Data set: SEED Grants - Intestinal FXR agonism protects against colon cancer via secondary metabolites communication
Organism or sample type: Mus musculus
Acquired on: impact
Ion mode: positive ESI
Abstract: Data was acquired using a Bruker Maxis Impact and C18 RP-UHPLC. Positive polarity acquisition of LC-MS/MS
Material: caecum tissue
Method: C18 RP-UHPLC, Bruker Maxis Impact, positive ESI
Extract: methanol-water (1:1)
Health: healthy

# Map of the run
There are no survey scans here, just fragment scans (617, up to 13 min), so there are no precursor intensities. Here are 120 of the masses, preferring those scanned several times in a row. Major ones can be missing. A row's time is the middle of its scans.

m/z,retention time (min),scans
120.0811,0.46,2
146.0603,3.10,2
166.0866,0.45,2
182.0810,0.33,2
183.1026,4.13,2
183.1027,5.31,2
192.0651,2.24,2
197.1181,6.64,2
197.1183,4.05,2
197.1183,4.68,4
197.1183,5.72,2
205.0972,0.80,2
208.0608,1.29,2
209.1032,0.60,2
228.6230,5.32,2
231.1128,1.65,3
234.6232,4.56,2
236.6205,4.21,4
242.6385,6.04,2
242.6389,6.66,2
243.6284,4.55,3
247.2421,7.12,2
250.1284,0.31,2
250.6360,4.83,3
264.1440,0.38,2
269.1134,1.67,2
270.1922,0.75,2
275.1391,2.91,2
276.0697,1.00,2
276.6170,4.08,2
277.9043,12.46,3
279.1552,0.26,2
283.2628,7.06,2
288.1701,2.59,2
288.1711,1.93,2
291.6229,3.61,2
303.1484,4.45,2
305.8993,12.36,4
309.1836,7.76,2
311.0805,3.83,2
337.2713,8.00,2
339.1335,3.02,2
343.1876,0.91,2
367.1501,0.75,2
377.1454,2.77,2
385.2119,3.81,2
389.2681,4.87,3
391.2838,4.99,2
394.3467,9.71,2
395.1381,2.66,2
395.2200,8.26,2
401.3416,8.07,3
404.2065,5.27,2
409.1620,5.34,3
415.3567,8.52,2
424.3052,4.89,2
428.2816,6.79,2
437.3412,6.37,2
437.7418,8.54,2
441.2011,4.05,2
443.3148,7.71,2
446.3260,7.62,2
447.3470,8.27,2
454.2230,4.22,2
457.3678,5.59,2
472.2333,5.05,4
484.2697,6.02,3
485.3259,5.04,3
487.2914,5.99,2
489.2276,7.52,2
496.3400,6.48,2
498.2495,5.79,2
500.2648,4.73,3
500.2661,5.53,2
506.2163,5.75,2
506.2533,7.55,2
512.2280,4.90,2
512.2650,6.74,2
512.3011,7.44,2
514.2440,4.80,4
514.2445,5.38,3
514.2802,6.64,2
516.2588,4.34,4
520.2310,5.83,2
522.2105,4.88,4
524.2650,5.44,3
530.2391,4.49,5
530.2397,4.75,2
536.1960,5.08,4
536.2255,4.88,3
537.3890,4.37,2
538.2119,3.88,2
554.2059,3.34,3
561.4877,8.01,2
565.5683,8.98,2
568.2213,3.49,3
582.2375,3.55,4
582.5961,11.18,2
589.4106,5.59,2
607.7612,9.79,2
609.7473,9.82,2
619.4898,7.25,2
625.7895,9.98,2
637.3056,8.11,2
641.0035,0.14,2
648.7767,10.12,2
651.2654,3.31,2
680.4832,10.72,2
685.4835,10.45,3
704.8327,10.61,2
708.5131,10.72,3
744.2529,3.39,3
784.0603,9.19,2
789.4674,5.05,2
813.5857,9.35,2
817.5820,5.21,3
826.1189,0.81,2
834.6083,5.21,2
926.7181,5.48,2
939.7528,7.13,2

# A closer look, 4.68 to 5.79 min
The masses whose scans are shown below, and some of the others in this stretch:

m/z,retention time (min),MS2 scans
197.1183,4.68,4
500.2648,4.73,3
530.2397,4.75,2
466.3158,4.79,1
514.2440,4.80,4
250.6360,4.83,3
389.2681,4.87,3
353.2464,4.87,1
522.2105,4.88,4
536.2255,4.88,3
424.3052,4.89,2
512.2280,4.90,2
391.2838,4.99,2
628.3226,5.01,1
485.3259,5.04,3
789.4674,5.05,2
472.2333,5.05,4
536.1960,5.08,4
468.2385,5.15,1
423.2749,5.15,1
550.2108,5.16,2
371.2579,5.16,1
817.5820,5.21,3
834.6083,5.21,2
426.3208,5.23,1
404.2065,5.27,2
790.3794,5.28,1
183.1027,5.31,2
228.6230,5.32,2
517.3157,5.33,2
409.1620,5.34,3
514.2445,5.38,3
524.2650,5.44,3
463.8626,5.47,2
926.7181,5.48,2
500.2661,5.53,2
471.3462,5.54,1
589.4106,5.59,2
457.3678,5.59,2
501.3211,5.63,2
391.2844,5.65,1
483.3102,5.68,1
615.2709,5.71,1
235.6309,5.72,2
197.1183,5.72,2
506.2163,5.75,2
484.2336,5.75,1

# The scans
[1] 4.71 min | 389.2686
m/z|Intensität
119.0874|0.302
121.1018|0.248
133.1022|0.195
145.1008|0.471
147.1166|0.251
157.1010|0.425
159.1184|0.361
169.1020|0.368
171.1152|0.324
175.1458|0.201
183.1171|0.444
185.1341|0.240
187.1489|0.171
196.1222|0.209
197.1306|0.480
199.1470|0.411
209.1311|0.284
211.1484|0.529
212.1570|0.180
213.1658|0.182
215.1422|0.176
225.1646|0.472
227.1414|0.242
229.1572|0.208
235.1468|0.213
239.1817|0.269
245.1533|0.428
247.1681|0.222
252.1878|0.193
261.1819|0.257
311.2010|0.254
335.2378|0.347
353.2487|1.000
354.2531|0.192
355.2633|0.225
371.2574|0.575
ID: Composition C24H37O4+; not identified further. Confidence 1.00. Class: Steroids and steroid derivatives.
Fragment ions:
  m/z 121.1018 C9H13+
  m/z 133.1022 C10H13+
  m/z 145.1008 C11H13+
  m/z 147.1166 C11H15+
  m/z 157.1010 C12H13+
  m/z 169.1020 C13H13+
  m/z 183.1171 C14H15+
  m/z 187.1489 C14H19+
  m/z 211.1484 C16H19+ (loss of C8H18O4)
  m/z 212.1570 C16H20+•
  m/z 215.1422 C15H19O+ (loss of C9H18O3)
  m/z 225.1646 C17H21+ (loss of C7H16O4)
  m/z 245.1533 C16H21O2+ (loss of C8H16O2)
  m/z 252.1878 C19H24+•
  m/z 311.2010 C21H27O2+
  m/z 335.2378 C24H31O+ (loss of 3 H2O)
  m/z 353.2487 C24H33O2+ (loss of 2 H2O)
  m/z 371.2574 C24H35O3+ (loss of H2O)

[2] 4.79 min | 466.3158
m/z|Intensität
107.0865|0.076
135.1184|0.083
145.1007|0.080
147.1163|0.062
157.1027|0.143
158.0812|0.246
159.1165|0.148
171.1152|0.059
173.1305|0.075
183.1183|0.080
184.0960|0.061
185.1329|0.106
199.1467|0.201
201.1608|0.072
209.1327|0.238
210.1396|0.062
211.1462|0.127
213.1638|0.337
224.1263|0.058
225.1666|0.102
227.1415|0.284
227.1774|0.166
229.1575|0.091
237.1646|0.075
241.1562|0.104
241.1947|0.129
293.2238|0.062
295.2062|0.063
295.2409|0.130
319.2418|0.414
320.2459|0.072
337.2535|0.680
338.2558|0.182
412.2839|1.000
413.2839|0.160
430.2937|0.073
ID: Level 3: C26H43NO6 | [M+H]+ | glycocholic acid or isomer | CC(CCC(=O)NCC(=O)O)C1CCC2C3C(O)CC4CC(O)CCC4(C)C3CC(O)C12C.
Fragment ions:
  m/z 107.0865 C8H11+
  m/z 145.1007 C11H13+
  m/z 147.1163 C11H15+
  m/z 158.0812 C7H12NO3+
  m/z 159.1165 C12H15+
  m/z 185.1329 C14H17+
  m/z 209.1327 C16H17+
  m/z 213.1638 C16H21+
  m/z 237.1646 C18H21+
  m/z 241.1947 C18H25+
  m/z 319.2418 C24H31+
  m/z 337.2535 C24H33O+
  m/z 412.2839 C26H38NO3+ (loss of 3 H2O)
  m/z 430.2937 C26H40NO4+ (loss of 2 H2O)

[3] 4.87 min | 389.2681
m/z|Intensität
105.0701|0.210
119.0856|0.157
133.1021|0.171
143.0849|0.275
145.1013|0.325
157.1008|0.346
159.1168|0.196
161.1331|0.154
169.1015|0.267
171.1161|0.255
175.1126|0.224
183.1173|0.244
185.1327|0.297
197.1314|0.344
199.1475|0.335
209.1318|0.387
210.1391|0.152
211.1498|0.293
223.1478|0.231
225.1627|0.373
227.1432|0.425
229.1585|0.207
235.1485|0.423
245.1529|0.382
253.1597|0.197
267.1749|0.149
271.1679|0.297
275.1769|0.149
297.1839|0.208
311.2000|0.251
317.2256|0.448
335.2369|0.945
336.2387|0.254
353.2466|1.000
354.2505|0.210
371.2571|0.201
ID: Composition C24H37O4+; not identified further. Confidence 1.00.
Fragment ions:
  m/z 105.0701 C8H9+
  m/z 119.0856 C9H11+
  m/z 133.1021 C10H13+
  m/z 143.0849 C11H11+
  m/z 145.1013 C11H13+
  m/z 157.1008 C12H13+
  m/z 159.1168 C12H15+
  m/z 161.1331 C12H17+
  m/z 169.1015 C13H13+
  m/z 171.1161 C13H15+
  m/z 175.1126 C12H15O+
  m/z 183.1173 C14H15+
  m/z 185.1327 C14H17+
  m/z 199.1475 C15H19+ (loss of C9H18O4)
  m/z 209.1318 C16H17+
  m/z 227.1432 C16H19O+ (loss of C8H18O3)
  m/z 229.1585 C16H21O+ (loss of C8H16O3)
  m/z 245.1529 C16H21O2+ (loss of C8H16O2)
  m/z 311.2000 C21H27O2+
  m/z 317.2256 C24H29+
  m/z 335.2369 C24H31O+ (loss of 3 H2O)
  m/z 353.2466 C24H33O2+ (loss of 2 H2O)
  m/z 371.2571 C24H35O3+ (loss of H2O)

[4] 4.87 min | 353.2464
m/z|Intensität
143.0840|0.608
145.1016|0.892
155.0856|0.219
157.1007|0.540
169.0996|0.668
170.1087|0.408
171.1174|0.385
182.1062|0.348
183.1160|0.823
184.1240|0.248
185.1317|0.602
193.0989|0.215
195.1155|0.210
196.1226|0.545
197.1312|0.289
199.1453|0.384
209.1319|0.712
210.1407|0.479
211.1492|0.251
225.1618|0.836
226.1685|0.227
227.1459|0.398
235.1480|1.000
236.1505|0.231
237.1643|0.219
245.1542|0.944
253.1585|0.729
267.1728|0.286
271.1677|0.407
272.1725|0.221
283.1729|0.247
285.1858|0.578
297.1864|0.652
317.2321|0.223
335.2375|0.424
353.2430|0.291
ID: Composition C24H33O2+; not identified further. May be an in-source fragment. Confidence 1.00.
Fragment ions:
  m/z 145.1016 C11H13+
  m/z 155.0856 C12H11+ (loss of C12H22O2)
  m/z 157.1007 C12H13+ (loss of C12H20O2)
  m/z 170.1087 C13H14+•
  m/z 171.1174 C13H15+ (loss of C11H18O2)
  m/z 183.1160 C14H15+ (loss of C10H18O2)
  m/z 184.1240 C14H16+•
  m/z 185.1317 C14H17+ (loss of C10H16O2)
  m/z 209.1319 C16H17+ (loss of C8H16O2)
  m/z 210.1407 C16H18+•
  m/z 211.1492 C16H19+ (loss of C8H14O2)
  m/z 235.1480 C18H19+ (loss of C6H14O2)
  m/z 237.1643 C18H21+ (loss of C6H12O2)
  m/z 245.1542 C16H21O2+ (loss of C8H12)
  m/z 253.1585 C18H21O+ (loss of C6H12O)
  m/z 285.1858 C19H25O2+ (loss of C5H8)
  m/z 297.1864 C20H25O2+ (loss of C4H8)
  m/z 335.2375 C24H31O+ (loss of H2O)

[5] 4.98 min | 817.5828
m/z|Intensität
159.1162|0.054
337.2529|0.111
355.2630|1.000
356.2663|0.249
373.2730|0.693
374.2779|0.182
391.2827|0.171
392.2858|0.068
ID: Composition C48H81O10+; not identified further. Confidence 1.00. Class: Steroids and steroid derivatives.
Fragment ions:
  m/z 159.1162 C12H15+
  m/z 337.2529 C24H33O+
  m/z 355.2630 C24H35O2+
  m/z 373.2730 C24H37O3+
  m/z 391.2827 C24H39O4+

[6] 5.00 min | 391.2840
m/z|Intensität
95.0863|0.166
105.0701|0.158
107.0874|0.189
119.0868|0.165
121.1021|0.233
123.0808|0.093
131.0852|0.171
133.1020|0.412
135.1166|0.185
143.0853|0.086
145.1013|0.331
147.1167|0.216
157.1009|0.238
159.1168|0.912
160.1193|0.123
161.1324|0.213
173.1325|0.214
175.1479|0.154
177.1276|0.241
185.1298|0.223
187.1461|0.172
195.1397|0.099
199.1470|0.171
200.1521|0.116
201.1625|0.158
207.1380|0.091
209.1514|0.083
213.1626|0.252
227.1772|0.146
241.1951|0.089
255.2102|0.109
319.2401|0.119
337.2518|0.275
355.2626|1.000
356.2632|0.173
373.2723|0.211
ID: Composition C24H39O4+; not identified further. Confidence 1.00. Class: Steroids and steroid derivatives.
Fragment ions:
  m/z 95.0863 C7H11+
  m/z 105.0701 C8H9+
  m/z 121.1021 C9H13+
  m/z 123.0808 C8H11O+
  m/z 131.0852 C10H11+
  m/z 133.1020 C10H13+
  m/z 135.1166 C10H15+
  m/z 143.0853 C11H11+
  m/z 145.1013 C11H13+
  m/z 147.1167 C11H15+
  m/z 157.1009 C12H13+
  m/z 159.1168 C12H15+
  m/z 161.1324 C12H17+
  m/z 173.1325 C13H17+
  m/z 175.1479 C13H19+
  m/z 177.1276 C12H17O+
  m/z 207.1380 C13H19O2+ (loss of C11H20O2)
  m/z 241.1951 C18H25+ (loss of C6H14O4)
  m/z 255.2102 C19H27+ (loss of C5H12O4)
  m/z 337.2518 C24H33O+ (loss of 3 H2O)
  m/z 355.2626 C24H35O2+ (loss of 2 H2O)
  m/z 373.2723 C24H37O3+ (loss of H2O)

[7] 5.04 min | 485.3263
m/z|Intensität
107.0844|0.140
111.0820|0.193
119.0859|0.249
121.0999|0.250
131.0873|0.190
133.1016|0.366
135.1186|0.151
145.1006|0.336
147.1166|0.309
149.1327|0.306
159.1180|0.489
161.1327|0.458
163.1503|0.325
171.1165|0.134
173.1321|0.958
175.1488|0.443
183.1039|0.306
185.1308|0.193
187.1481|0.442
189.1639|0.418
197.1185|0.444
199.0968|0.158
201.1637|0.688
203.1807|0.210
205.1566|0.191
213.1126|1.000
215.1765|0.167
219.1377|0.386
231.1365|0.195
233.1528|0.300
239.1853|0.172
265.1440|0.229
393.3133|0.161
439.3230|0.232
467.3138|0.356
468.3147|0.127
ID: Composition C30H45O5+; not identified further. Confidence 0.99.
Fragment ions:
  m/z 119.0859 C9H11+
  m/z 133.1016 C10H13+
  m/z 145.1006 C11H13+
  m/z 147.1166 C11H15+
  m/z 149.1327 C11H17+
  m/z 159.1180 C12H15+
  m/z 161.1327 C12H17+
  m/z 171.1165 C13H15+
  m/z 173.1321 C13H17+
  m/z 175.1488 C13H19+
  m/z 187.1481 C14H19+
  m/z 189.1639 C14H21+
  m/z 197.1185 C11H17O3+
  m/z 199.0968 C10H15O4+
  m/z 201.1637 C15H21+
  m/z 203.1807 C15H23+
  m/z 213.1126 C11H17O4+
  m/z 219.1377 C14H19O2+
  m/z 233.1528 C15H21O2+
  m/z 265.1440 C15H21O4+
  m/z 439.3230 C29H43O3+ (loss of CH2O2)
  m/z 467.3138 C30H43O4+ (loss of H2O)

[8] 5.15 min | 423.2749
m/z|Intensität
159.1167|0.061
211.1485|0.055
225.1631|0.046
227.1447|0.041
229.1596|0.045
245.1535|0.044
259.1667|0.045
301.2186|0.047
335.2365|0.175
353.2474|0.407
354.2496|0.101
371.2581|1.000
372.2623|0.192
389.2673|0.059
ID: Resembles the [M+H]+ spectrum of 2b-Hydroxycholate (CC(CCC(=O)O)C1CCC2C3C(O)CC4CC(O)C(O)CC4(C)C3CC(O)C12C, m/z 425.2898); the precursor differs by -H2. Likely C24H38O6, observed as [M+H]+. Suggests two fewer hydrogens (one more ring or double bond). Treat the relationship as a lead only.
Fragment ions:
  m/z 159.1167 C12H15+
  m/z 211.1485 C16H19+
  m/z 225.1631 C17H21+
  m/z 229.1596 C16H21O+ (loss of C8H18O5)
  m/z 245.1535 C16H21O2+ (loss of C8H18O4)

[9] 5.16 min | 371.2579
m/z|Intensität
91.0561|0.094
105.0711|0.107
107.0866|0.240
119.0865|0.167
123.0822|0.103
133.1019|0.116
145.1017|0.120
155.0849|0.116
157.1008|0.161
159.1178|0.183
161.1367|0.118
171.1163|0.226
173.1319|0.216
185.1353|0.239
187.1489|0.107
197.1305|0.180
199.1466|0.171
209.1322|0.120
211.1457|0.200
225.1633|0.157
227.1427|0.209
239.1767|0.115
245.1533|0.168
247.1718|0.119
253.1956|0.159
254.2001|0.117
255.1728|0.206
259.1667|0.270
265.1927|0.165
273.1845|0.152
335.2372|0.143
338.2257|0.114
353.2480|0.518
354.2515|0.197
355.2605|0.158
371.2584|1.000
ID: Composition C24H35O3+; not identified further. Confidence 1.00.
Fragment ions:
  m/z 107.0866 C8H11+
  m/z 119.0865 C9H11+
  m/z 133.1019 C10H13+
  m/z 145.1017 C11H13+
  m/z 155.0849 C12H11+
  m/z 157.1008 C12H13+
  m/z 159.1178 C12H15+
  m/z 171.1163 C13H15+
  m/z 173.1319 C13H17+ (loss of C11H18O3)
  m/z 187.1489 C14H19+ (loss of C10H16O3)
  m/z 209.1322 C16H17+ (loss of C8H18O3)
  m/z 225.1633 C17H21+ (loss of C7H14O3)
  m/z 227.1427 C16H19O+ (loss of C8H16O2)
  m/z 245.1533 C16H21O2+ (loss of C8H14O)
  m/z 253.1956 C19H25+ (loss of C5H10O3)
  m/z 273.1845 C18H25O2+ (loss of C6H10O)
  m/z 335.2372 C24H31O+ (loss of 2 H2O)
  m/z 338.2257 C23H30O2+•
  m/z 353.2480 C24H33O2+ (loss of H2O)
  m/z 371.2584 C24H35O3+ (precursor)

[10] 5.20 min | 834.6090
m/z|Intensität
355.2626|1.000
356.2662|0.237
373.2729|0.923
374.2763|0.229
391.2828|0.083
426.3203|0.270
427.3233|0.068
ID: Composition C48H84NO10+; not identified further. Confidence 0.97.
Fragment ions:
  m/z 355.2626 C24H35O2+
  m/z 373.2729 C24H37O3+
  m/z 391.2828 C24H39O4+
  m/z 426.3203 C24H44NO5+

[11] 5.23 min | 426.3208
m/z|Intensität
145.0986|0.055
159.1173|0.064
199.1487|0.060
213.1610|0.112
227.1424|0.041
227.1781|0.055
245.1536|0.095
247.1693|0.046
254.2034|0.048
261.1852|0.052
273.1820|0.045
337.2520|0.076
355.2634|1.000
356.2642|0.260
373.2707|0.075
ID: Likely cholic acid, CC(CCC(=O)O)C1CCC2C3C(O)CC4CC(O)CCC4(C)C3CC(O)C12C or a close isomer (C24H40O5, [M+NH4]+). Confidence 0.83. Class: Steroids and steroid derivatives. A better scan would help confirm this.
Fragment ions:
  m/z 159.1173 C12H15+
  m/z 199.1487 C15H19+
  m/z 227.1424 C16H19O+
  m/z 337.2520 C24H33O+
  m/z 355.2634 C24H35O2+
Candidates for C24H40O5 [M+NH4]+, with the chance of each:
  cholic acid, CC(CCC(=O)O)C1CCC2C3C(O)CC4CC(O)CCC4(C)C3CC(O)C12C 0.19
  1beta,3alpha,7alpha-Trihydroxy-5beta-cholan-24-oic Acid, CC(CCC(=O)O)C1CCC2C3C(O)CC4CC(O)CC(O)C4(C)C3CCC12C 0.05
  avicholic acid, CC(CCC(=O)O)C1C(O)CC2C3C(O)CC4CC(O)CCC4(C)C3CCC21C 0.04
  not listed 0.72

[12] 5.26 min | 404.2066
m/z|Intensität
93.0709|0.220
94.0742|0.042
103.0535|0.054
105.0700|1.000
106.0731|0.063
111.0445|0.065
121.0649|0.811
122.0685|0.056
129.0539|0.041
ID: Ion C22H30NO6+, likely [M+NH4]+ of C22H26O6; structure open. Confidence 0.99.
Fragment ions:
  m/z 93.0709 C7H9+
  m/z 103.0535 C8H7+
  m/z 105.0700 C8H9+
  m/z 111.0445 C6H7O2+
  m/z 121.0649 C8H9O+
  m/z 129.0539 C6H9O3+
Candidates for C22H26O6 [M+NH4]+, with the chance of each:
  Cc1ccc(C2OC3COC(c4ccc(C)cc4)OC3C(C(O)CO)O2)cc1 0.46
  Cc1ccc(C2OCC(C(O)C(O)C3COC(c4ccc(C)cc4)O3)O2)cc1 0.08
  Cc1ccccc1C1OC2COC(c3ccccc3C)OC2C(C(O)CO)O1 0.05
  Cc1ccc(C2OCC(C3OC(c4ccc(C)cc4)OC3C(O)CO)O2)cc1 0.05
  not listed 0.36

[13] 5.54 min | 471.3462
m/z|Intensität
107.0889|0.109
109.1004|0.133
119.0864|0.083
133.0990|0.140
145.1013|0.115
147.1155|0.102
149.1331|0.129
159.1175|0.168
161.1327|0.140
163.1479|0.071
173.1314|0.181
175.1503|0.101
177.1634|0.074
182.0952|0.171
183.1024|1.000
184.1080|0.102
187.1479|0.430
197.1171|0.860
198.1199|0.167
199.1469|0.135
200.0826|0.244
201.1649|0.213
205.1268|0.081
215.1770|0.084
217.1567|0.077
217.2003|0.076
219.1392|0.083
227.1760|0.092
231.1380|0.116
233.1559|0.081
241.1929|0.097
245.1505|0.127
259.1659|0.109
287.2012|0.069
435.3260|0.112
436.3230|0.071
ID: Composition C30H47O4+; not identified further. Confidence 0.98.
Fragment ions:
  m/z 109.1004 C8H13+
  m/z 119.0864 C9H11+
  m/z 145.1013 C11H13+
  m/z 149.1331 C11H17+
  m/z 159.1175 C12H15+
  m/z 161.1327 C12H17+
  m/z 163.1479 C12H19+
  m/z 177.1634 C13H21+
  m/z 183.1024 C10H15O3+
  m/z 187.1479 C14H19+
  m/z 197.1171 C11H17O3+
  m/z 200.0826 C13H12O2+•
  m/z 201.1649 C15H21+
  m/z 219.1392 C14H19O2+
  m/z 231.1380 C15H19O2+
  m/z 287.2012 C19H27O2+ (loss of C11H20O2)
  m/z 435.3260 C30H43O2+ (loss of 2 H2O)

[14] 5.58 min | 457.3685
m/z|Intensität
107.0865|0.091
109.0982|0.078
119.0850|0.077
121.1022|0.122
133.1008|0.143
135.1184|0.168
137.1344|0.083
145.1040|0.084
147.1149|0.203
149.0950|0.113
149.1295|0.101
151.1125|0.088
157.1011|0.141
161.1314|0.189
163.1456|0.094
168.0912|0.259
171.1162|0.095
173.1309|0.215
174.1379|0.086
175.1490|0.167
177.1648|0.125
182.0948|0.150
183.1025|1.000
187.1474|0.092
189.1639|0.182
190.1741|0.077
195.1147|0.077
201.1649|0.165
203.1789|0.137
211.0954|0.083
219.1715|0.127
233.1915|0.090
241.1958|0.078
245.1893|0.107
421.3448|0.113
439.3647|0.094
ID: Composition C30H49O3+; not identified further. Confidence 0.94.
Fragment ions:
  m/z 107.0865 C8H11+
  m/z 119.0850 C9H11+
  m/z 121.1022 C9H13+
  m/z 133.1008 C10H13+
  m/z 151.1125 C10H15O+
  m/z 157.1011 C12H13+
  m/z 171.1162 C13H15+
  m/z 175.1490 C13H19+
  m/z 177.1648 C13H21+
  m/z 182.0948 C10H14O3+•
  m/z 183.1025 C10H15O3+
  m/z 187.1474 C14H19+
  m/z 189.1639 C14H21+
  m/z 201.1649 C15H21+
  m/z 203.1789 C15H23+
  m/z 241.1958 C18H25+
  m/z 245.1893 C17H25O+
  m/z 421.3448 C30H45O+ (loss of 2 H2O)

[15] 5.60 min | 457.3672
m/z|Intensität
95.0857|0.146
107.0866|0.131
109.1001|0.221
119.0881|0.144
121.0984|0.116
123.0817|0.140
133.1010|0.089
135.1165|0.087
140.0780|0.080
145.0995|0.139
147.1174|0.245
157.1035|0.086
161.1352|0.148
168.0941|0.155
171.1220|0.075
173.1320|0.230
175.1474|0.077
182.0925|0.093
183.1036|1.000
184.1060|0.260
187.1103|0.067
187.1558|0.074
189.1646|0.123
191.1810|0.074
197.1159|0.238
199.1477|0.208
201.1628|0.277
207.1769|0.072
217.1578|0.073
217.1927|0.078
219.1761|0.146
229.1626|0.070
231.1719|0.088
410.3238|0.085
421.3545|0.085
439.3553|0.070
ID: Composition C30H49O3+; not identified further.

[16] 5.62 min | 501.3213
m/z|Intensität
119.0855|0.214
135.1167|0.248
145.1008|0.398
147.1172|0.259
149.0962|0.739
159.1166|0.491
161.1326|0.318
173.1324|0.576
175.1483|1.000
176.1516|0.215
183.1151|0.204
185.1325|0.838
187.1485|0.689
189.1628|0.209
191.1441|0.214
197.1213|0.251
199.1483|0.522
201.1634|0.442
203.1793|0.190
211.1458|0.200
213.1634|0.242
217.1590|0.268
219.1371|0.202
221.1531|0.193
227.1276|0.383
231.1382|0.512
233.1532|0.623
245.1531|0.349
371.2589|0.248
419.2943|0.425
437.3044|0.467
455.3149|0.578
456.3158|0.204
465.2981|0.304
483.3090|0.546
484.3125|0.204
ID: Composition C30H45O6+; not identified further. Confidence 1.00.
Fragment ions:
  m/z 119.0855 C9H11+
  m/z 135.1167 C10H15+
  m/z 145.1008 C11H13+
  m/z 147.1172 C11H15+
  m/z 149.0962 C10H13O+
  m/z 159.1166 C12H15+
  m/z 161.1326 C12H17+
  m/z 173.1324 C13H17+
  m/z 175.1483 C13H19+
  m/z 185.1325 C14H17+
  m/z 187.1485 C14H19+
  m/z 191.1441 C13H19O+
  m/z 199.1483 C15H19+
  m/z 201.1634 C15H21+
  m/z 203.1793 C15H23+
  m/z 213.1634 C16H21+
  m/z 217.1590 C15H21O+
  m/z 219.1371 C14H19O2+
  m/z 221.1531 C14H21O2+
  m/z 227.1276 C12H19O4+
  m/z 231.1382 C15H19O2+
  m/z 233.1532 C15H21O2+
  m/z 245.1531 C16H21O2+
  m/z 371.2589 C24H35O3+ (loss of C6H10O3)
  m/z 419.2943 C29H39O2+
  m/z 437.3044 C29H41O3+ (loss of CH2O2 + H2O)
  m/z 455.3149 C29H43O4+ (loss of CH2O2)
  m/z 465.2981 C30H41O4+ (loss of 2 H2O)
  m/z 483.3090 C30H43O5+ (loss of H2O)

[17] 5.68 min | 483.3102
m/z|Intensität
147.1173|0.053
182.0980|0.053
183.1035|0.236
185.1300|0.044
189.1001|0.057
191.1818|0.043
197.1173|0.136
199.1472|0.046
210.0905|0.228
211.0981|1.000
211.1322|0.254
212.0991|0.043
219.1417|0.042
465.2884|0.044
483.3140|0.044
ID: Composition C30H43O5+; not identified further. This ion alone may not settle the call.

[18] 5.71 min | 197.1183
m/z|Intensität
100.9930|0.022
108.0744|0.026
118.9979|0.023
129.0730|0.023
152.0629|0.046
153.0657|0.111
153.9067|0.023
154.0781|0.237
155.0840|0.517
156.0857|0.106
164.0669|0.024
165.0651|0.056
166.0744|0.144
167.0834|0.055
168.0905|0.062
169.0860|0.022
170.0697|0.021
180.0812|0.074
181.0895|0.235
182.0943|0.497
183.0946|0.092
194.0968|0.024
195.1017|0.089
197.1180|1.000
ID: Composition C11H17O3+; not identified further. May be an in-source fragment.

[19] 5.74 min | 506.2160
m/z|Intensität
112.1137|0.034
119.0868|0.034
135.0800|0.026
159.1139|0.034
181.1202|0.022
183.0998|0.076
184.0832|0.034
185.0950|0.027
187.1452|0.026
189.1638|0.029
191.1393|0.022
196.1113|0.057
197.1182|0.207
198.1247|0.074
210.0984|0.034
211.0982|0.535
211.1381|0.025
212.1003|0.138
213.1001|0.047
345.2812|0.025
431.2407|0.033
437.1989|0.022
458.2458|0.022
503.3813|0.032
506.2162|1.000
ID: Ion C28H29N5NaO3+, likely [M+Na]+ of C28H29N5O3; structure open. This ion alone may not settle the call. Confidence 0.74.
Fragment ions:
  m/z 135.0800 C9H11O+
  m/z 181.1202 C9H18NaO2+
  m/z 183.0998 C8H16NaO3+
  m/z 184.0832 C6H10N5O2+
  m/z 189.1638 C14H21+
  m/z 191.1393 C8H19N2O3+
  m/z 196.1113 C14H14N+
  m/z 197.1182 C11H17O3+
  m/z 210.0984 C8H12N5O2+
  m/z 211.0982 C12H11N4+
  m/z 437.1989 C27H25N4O2+ (loss of CH4NNaO)
  m/z 506.2162 C28H29N5NaO3+ (precursor)

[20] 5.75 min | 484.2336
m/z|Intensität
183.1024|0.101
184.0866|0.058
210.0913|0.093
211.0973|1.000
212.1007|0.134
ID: Appears at about the same time as scan 19, and together they fit one molecule, C28H29N5O3, as [M+Na]+ there and [M+H]+ here. [M+H]+ of C28H29N5O3; a weak lead is CN(C(=O)Oc1cccc(-c2ccc(N3CCOCC3)cc2)c1)C1(c2ccnc(C#N)n2)CCCC1 or something close to it. Confidence 0.51.
Fragment ions:
  m/z 183.1024 C10H15O3+
  m/z 184.0866 C11H10N3+
  m/z 210.0913 C14H12NO+
  m/z 211.0973 C12H11N4+

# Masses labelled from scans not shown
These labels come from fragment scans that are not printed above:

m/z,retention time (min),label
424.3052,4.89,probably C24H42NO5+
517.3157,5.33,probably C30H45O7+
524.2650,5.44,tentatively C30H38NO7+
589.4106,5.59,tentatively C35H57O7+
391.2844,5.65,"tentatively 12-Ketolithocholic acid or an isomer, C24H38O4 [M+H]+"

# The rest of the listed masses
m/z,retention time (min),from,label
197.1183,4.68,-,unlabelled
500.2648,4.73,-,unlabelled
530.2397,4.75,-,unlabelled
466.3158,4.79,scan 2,"tentatively glycocholic acid or an isomer, C26H43NO6 [M+H]+"
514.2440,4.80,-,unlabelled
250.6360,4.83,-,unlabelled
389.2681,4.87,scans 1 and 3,C24H37O4+
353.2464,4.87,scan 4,C24H33O2+
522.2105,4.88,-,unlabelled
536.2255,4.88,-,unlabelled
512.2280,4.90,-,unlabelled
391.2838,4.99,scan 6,C24H39O4+
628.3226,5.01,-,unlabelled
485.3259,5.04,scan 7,C30H45O5+
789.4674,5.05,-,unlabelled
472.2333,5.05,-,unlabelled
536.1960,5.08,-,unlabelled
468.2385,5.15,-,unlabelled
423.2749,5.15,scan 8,probably C24H38O6 [M+H]+
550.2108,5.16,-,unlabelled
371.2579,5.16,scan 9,C24H35O3+
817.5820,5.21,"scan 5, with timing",probably [2M+H]+ of the molecule that gives 426.3208 (likely cholic acid or an isomer)
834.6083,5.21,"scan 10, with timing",probably [2M+NH4]+ of the molecule that gives 426.3208 (likely cholic acid or an isomer)
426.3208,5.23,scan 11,"likely cholic acid or an isomer, C24H40O5 [M+NH4]+"
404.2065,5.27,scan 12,probably C22H26O6 [M+NH4]+
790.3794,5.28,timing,probably [2M+NH4]+ of the molecule that gives 404.2065 (C22H26O6)
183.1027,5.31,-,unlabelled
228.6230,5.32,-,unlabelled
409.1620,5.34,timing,probably [M+Na]+ of the molecule that gives 404.2065 (C22H26O6)
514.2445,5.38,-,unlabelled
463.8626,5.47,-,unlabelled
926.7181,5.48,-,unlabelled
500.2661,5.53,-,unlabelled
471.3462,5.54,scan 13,C30H47O4+
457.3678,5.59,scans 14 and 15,C30H49O3+
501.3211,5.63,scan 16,C30H45O6+
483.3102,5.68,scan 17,probably C30H43O5+
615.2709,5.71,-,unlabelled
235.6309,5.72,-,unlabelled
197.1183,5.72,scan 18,probably C11H17O3+
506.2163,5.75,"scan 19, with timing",probably [M+Na]+ of the molecule that gives 484.2336 (C28H29N5O3)
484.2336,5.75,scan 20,"tentatively CN(C(=O)Oc1cccc(-c2ccc(N3CCOCC3)cc2)c1)C1(c2ccnc(C#N)n2)CCCC1 or an isomer, C28H29N5O3 [M+H]+"

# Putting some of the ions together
- At 5.23 min, 3 masses probably come from one molecule, likely cholic acid or an isomer (C24H40O5): 426.3208 [M+NH4]+, 817.5820 [2M+H]+ and 834.6083 [2M+NH4]+.
- At 5.27 min, 3 masses probably come from one molecule, C22H26O6: 404.2065 [M+NH4]+, 409.1620 [M+Na]+ and 790.3794 [2M+NH4]+.
- At 5.75 min, 2 masses probably come from one molecule, tentatively CN(C(=O)Oc1cccc(-c2ccc(N3CCOCC3)cc2)c1)C1(c2ccnc(C#N)n2)CCCC1 or an isomer (C28H29N5O3): 484.2336 [M+H]+ and 506.2163 [M+Na]+.